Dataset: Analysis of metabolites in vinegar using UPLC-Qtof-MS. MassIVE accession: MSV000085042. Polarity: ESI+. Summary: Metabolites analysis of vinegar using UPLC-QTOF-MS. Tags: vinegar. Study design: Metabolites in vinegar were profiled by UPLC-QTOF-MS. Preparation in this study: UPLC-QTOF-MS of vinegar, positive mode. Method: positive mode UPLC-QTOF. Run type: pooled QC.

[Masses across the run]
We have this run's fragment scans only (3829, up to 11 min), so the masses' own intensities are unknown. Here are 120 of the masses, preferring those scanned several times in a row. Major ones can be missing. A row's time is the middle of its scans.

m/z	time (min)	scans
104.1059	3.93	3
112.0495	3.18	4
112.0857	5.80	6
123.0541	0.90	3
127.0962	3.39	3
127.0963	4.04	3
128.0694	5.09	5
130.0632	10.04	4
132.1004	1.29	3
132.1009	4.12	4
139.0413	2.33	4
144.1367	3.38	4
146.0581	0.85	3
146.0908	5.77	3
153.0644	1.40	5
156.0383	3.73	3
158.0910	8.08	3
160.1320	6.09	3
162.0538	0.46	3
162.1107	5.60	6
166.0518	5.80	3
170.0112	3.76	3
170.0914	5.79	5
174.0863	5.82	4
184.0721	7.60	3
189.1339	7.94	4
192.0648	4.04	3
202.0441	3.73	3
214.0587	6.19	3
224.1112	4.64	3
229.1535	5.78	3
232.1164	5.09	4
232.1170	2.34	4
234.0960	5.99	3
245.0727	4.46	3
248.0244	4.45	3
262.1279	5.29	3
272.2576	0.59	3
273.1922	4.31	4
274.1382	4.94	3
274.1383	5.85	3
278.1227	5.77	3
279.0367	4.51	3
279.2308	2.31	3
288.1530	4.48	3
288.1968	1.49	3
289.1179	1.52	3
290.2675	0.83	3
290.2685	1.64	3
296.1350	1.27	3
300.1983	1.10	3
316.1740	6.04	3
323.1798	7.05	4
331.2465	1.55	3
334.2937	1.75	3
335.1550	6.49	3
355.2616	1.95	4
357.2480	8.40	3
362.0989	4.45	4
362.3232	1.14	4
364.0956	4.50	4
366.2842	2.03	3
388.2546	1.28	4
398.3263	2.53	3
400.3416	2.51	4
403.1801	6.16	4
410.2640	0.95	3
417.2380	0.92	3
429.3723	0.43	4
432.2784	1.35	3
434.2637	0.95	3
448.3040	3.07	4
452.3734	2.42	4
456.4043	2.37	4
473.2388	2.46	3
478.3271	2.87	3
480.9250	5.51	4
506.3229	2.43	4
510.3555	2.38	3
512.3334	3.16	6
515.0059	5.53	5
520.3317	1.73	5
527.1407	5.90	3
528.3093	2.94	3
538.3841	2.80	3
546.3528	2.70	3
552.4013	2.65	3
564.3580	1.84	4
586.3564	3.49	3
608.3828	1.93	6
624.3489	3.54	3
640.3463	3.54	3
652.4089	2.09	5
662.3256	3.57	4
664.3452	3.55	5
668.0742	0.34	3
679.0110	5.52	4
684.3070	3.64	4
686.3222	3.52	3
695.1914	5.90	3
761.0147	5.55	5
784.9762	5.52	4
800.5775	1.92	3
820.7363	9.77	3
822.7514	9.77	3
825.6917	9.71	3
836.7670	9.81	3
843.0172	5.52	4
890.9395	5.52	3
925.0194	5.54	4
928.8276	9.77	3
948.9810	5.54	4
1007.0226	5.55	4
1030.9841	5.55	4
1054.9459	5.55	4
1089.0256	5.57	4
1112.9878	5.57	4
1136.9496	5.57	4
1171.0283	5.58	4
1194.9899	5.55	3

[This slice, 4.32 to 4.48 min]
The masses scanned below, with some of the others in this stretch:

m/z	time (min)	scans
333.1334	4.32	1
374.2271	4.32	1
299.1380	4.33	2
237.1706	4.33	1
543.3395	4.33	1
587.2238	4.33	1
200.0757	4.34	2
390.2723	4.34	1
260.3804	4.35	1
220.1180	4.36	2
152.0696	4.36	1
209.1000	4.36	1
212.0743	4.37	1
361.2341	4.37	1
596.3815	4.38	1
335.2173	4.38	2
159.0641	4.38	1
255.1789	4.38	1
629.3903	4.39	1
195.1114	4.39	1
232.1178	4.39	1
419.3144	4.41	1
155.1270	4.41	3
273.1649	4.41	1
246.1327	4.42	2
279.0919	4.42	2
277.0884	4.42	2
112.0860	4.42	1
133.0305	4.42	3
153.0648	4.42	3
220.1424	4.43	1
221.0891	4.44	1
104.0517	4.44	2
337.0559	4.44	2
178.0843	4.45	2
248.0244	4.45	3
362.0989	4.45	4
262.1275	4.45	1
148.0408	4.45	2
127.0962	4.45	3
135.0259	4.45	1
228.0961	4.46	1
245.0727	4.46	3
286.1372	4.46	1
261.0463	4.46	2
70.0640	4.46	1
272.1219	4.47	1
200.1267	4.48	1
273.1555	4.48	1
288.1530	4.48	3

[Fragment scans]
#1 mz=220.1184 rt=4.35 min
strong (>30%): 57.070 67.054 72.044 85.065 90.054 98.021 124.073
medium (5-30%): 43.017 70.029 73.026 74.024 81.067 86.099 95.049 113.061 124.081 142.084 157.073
C9H17NO5, seen as [M+H]+. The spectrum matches pantothenic acid, O=C(NCCC(=O)O)C(O)C(C)(C)CO (MSI level 2).
Assigned peaks:
  43.017 C2H3O+
  57.070 C4H9+
  67.054 C5H7+
  70.029 C3H4NO+
  72.044 C3H6NO+
  73.026 C3H5O2+
  74.024 C2H4NO2+
  85.065 C5H9O+
  90.054 C3H8NO2+
  95.049 C6H7O+
  98.021 C4H4NO2+
  142.084 C7H12NO2+

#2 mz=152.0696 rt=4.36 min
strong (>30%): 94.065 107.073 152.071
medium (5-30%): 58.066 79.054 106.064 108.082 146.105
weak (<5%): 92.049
Composition C8H10NO2+; not identified further. Confidence 1.00.
Assigned peaks:
  79.054 C6H7+
  92.049 C6H6N+
  94.065 C6H8N+
  106.064 C7H8N+
  108.082 C7H10N+
  152.071 precursor

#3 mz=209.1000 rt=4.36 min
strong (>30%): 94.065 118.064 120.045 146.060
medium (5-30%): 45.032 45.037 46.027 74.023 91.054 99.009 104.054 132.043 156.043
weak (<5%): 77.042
Small ions: 74.023 C2H4NO2+, 45.032 C2H5O+. Candidate ion formulas, none certain: C9H13N4O2+, score 0.18. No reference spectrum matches.

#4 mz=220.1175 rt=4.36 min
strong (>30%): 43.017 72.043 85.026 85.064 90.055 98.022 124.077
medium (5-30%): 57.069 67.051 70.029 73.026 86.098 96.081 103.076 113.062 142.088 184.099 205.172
pantothenic acid, C9H17NO5, [M+H]+, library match (level 2). SMILES CC(C)(CO)C(O)C(=O)NCCC(=O)O No standard was run, so an isomer is possible.
Assigned peaks:
  43.017 C2H3O+
  57.069 C4H9+
  70.029 C3H4NO+
  72.043 C3H6NO+
  85.064 C5H9O+
  86.098 C5H12N+
  90.055 C3H8NO2+
  96.081 C6H10N+
  98.022 C4H4NO2+
  103.076 C5H11O2+
  124.077 C7H10NO+

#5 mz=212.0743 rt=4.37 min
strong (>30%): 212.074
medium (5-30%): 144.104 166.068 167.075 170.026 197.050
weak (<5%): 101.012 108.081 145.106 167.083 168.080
Precursor loses C3H6 to 170.026, CH2O2 to 166.068. Small ions: 108.081 C7H10N+. No confident formula. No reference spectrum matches.

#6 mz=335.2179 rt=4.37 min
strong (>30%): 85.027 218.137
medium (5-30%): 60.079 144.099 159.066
Small ions: 60.079 C3H10N+. No confident formula. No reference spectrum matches.

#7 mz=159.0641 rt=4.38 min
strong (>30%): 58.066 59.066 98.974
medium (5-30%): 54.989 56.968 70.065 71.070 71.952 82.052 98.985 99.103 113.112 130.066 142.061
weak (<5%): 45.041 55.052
No confident formula. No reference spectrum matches.

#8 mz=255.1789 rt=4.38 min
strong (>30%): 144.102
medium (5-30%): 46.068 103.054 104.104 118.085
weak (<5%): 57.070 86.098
Small ions: 118.085 C5H12NO2+. Candidate ion formulas, none certain: C12H23N4O2+, score 0.37. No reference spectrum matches.

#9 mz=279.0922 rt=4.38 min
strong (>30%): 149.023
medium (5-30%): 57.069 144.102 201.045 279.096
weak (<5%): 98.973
Composition C18H16OP+; not identified further. Some main peaks are unassigned, so the spectrum may be mixed.

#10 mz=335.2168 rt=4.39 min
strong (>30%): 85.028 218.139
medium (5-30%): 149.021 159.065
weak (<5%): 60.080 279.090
Candidate ion formulas, none certain: C15H31N2O6+, score 0.64. The first would be C15H30N2O6 as [M+H]+. Under C15H31N2O6+: fragment formulas: 218.139 C10H20NO4+, 159.065 C7H11O4+, 149.021 C8H5O3+, 85.028 C4H5O2+. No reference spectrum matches.

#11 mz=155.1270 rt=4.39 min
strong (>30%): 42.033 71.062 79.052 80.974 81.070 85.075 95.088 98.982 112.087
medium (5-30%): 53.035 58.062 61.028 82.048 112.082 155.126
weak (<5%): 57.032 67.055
Ion C7H15N4+, likely [M+H]+ of C7H14N4; structure open. This scan alone may not settle the call. Confidence 0.81.
Candidates for C7H14N4 [M+H]+, with the chance of each:
  0.14 1,3,6,8-tetrazatricyclo[4.3.1.13,8]undecane, C1CN2CN3CN1CN(C2)C3
  0.07 CN1CN2CC(=N)CN(C1)C2 (in silico)
  0.04 2-methyl-1,3,5,7-tetrazatricyclo[3.3.1.13,7]decane, CC1N2CN3CN(C2)CN1C3
  0.75 none of these
Assigned peaks:
  42.033 C2H4N+
  67.055 C5H7+
  85.075 C4H9N2+
  112.087 C5H10N3+

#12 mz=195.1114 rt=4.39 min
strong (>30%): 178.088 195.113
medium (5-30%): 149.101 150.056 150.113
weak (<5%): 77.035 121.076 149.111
Composition C10H15N2O2+; not identified further. This ion alone may not settle the call.

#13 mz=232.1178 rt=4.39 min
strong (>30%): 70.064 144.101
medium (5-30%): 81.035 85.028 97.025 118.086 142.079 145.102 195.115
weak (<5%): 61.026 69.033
Precursor loses C6H10O5 to 70.064. Small ions: 118.086 C5H12NO2+, 70.064 C4H8N+. Candidate ion formulas, none certain: C10H18NO5+, score 0.18. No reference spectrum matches.

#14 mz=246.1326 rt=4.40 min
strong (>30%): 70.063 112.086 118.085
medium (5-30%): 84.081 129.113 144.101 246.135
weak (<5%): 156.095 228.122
Precursor loses C6H10O5 to 84.081. Candidate ion formulas, none certain: C11H20NO5+, score 0.88. The first would be C11H19NO5 as [M+H]+. Under C11H20NO5+: peaks explained: 144.101 C7H14NO2+, 118.085 C5H12NO2+, 84.081 C5H10N+, 70.063 C4H8N+. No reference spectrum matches.

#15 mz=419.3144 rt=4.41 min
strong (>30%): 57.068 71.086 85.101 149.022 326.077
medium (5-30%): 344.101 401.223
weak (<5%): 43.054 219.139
Ion C26H43O4+, likely [M+H]+ of C26H42O4; structure open. Confidence 0.95.
Assigned peaks:
  57.068 C4H9+
  71.086 C5H11+
  85.101 C6H13+
  149.022 C8H5O3+
  219.139 C14H19O2+

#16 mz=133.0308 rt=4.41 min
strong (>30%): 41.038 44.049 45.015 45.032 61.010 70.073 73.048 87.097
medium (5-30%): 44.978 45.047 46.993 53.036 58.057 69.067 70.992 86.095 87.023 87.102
Tentative composition C5H9O2S+. This spectrum alone may not be enough to confirm it. Some main peaks are unassigned, so the spectrum may be mixed.

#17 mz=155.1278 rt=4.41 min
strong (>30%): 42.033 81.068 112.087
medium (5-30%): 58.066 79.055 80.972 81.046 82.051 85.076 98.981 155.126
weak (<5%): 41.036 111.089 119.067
Ion C7H15N4+, likely [M+H]+ of C7H14N4; structure open. Confidence 0.86.
Candidates for C7H14N4 [M+H]+, with the chance of each:
  0.15 1,3,6,8-tetrazatricyclo[4.3.1.13,8]undecane, C1CN2CN3CN1CN(C2)C3
  0.07 CN1CN2CC(=N)CN(C1)C2 (in silico)
  0.05 2-methyl-1,3,5,7-tetrazatricyclo[3.3.1.13,7]decane, CC1N2CN3CN(C2)CN1C3
  0.73 none of these
Assigned peaks:
  42.033 C2H4N+
  58.066 C3H8N+
  81.046 C4H5N2+
  85.076 C4H9N2+
  112.087 C5H10N3+

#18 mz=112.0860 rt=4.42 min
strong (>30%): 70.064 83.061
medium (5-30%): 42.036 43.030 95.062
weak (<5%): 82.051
Composition C5H10N3+; not identified further. Confidence 0.97.
Assigned peaks:
  70.064 C4H8N+
  83.061 C4H7N2+

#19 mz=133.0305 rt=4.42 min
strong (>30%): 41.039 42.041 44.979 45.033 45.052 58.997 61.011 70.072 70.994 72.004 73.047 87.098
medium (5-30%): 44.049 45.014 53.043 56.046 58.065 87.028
Tentative composition C5H9O2S+. This spectrum alone may not be enough to confirm it. Some main peaks are unassigned, so the spectrum may be mixed.

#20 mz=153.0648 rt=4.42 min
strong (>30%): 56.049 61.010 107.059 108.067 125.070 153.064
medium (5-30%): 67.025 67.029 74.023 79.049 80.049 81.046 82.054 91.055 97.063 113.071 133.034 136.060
Ion C7H9N2O2+, likely [M+H]+ of C7H8N2O2; structure open. Confidence 0.71.
Assigned peaks:
  56.049 C3H6N+
  67.029 C3H3N2+
  74.023 C2H4NO2+
  80.049 C5H6N+
  81.046 C4H5N2+
  97.063 C6H9O+
  107.059 C6H7N2+
  125.070 C6H9N2O+
  153.064 precursor

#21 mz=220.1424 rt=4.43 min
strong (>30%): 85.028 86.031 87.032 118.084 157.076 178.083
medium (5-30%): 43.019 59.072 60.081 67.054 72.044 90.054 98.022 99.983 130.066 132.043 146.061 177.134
Small ions: 72.044 C3H6NO+, 60.081 C3H10N+, 43.019 C2H3O+. No confident formula. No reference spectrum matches.

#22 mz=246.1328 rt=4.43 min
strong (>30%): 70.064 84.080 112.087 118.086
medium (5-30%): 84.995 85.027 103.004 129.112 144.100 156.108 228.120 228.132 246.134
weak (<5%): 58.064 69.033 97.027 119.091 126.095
Precursor loses C6H10O5 to 84.080. Candidate ion formulas, none certain: C11H20NO5+, score 0.84. The first would be C11H19NO5 as [M+H]+. Under C11H20NO5+: peaks explained: 228.120 C11H18NO4+, 144.100 C7H14NO2+, 118.086 C5H12NO2+, 97.027 C5H5O2+, 85.027 C4H5O2+, 84.080 C5H10N+, 70.064 C4H8N+. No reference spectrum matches.

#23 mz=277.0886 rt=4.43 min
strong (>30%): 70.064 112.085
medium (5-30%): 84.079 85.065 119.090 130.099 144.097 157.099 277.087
Small ions: 84.079 C5H10N+, 70.064 C4H8N+. No confident formula. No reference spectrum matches.

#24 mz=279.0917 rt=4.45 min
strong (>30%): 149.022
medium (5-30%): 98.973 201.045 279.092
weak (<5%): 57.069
Composition C18H16OP+; not identified further. This scan alone may not settle the call. Some main peaks are unassigned, so the spectrum may be mixed.

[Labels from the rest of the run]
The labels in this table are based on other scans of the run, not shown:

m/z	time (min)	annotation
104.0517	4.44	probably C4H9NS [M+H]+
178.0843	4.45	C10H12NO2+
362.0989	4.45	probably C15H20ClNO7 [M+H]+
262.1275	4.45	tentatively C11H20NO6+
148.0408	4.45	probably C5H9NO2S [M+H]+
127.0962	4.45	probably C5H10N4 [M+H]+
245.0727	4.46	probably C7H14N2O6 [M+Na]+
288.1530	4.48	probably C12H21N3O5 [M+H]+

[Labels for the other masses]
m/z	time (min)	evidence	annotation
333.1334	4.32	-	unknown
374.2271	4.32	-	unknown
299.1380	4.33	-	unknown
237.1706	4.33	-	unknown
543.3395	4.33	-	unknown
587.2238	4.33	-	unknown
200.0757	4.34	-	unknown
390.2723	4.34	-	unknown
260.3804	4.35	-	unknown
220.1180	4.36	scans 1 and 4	putatively pantothenic acid, C9H17NO5 [M+H]+
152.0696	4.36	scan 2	C8H10NO2+
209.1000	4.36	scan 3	unknown
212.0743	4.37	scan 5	unknown
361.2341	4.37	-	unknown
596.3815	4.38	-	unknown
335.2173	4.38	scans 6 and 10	unknown
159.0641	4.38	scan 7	unknown
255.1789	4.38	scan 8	unknown
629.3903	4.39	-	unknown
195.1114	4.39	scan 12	probably C10H15N2O2+
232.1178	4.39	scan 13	unknown
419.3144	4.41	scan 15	probably C26H42O4 [M+H]+
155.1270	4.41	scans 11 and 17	probably C7H14N4 [M+H]+
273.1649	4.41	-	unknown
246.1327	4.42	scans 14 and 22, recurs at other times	unknown (perhaps background, or a peak's tail)
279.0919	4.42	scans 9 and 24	probably C18H16OP+ (the spectrum may be mixed)
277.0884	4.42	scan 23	unknown
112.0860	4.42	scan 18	C5H10N3+
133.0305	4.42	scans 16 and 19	tentatively C5H9O2S+ (the spectrum may be mixed)
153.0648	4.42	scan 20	probably C7H8N2O2 [M+H]+
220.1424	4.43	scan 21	unknown
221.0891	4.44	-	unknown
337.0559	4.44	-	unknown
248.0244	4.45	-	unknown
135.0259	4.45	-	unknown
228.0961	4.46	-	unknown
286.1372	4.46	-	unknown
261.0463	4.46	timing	probably [M+K]+ of the molecule that gives 245.0727 (C7H14N2O6)
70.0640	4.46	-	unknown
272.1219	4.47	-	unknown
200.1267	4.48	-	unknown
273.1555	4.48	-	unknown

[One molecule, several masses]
- At 4.46 min, 2 masses probably come from one molecule, C7H14N2O6: 245.0727 [M+Na]+ and 261.0463 [M+K]+.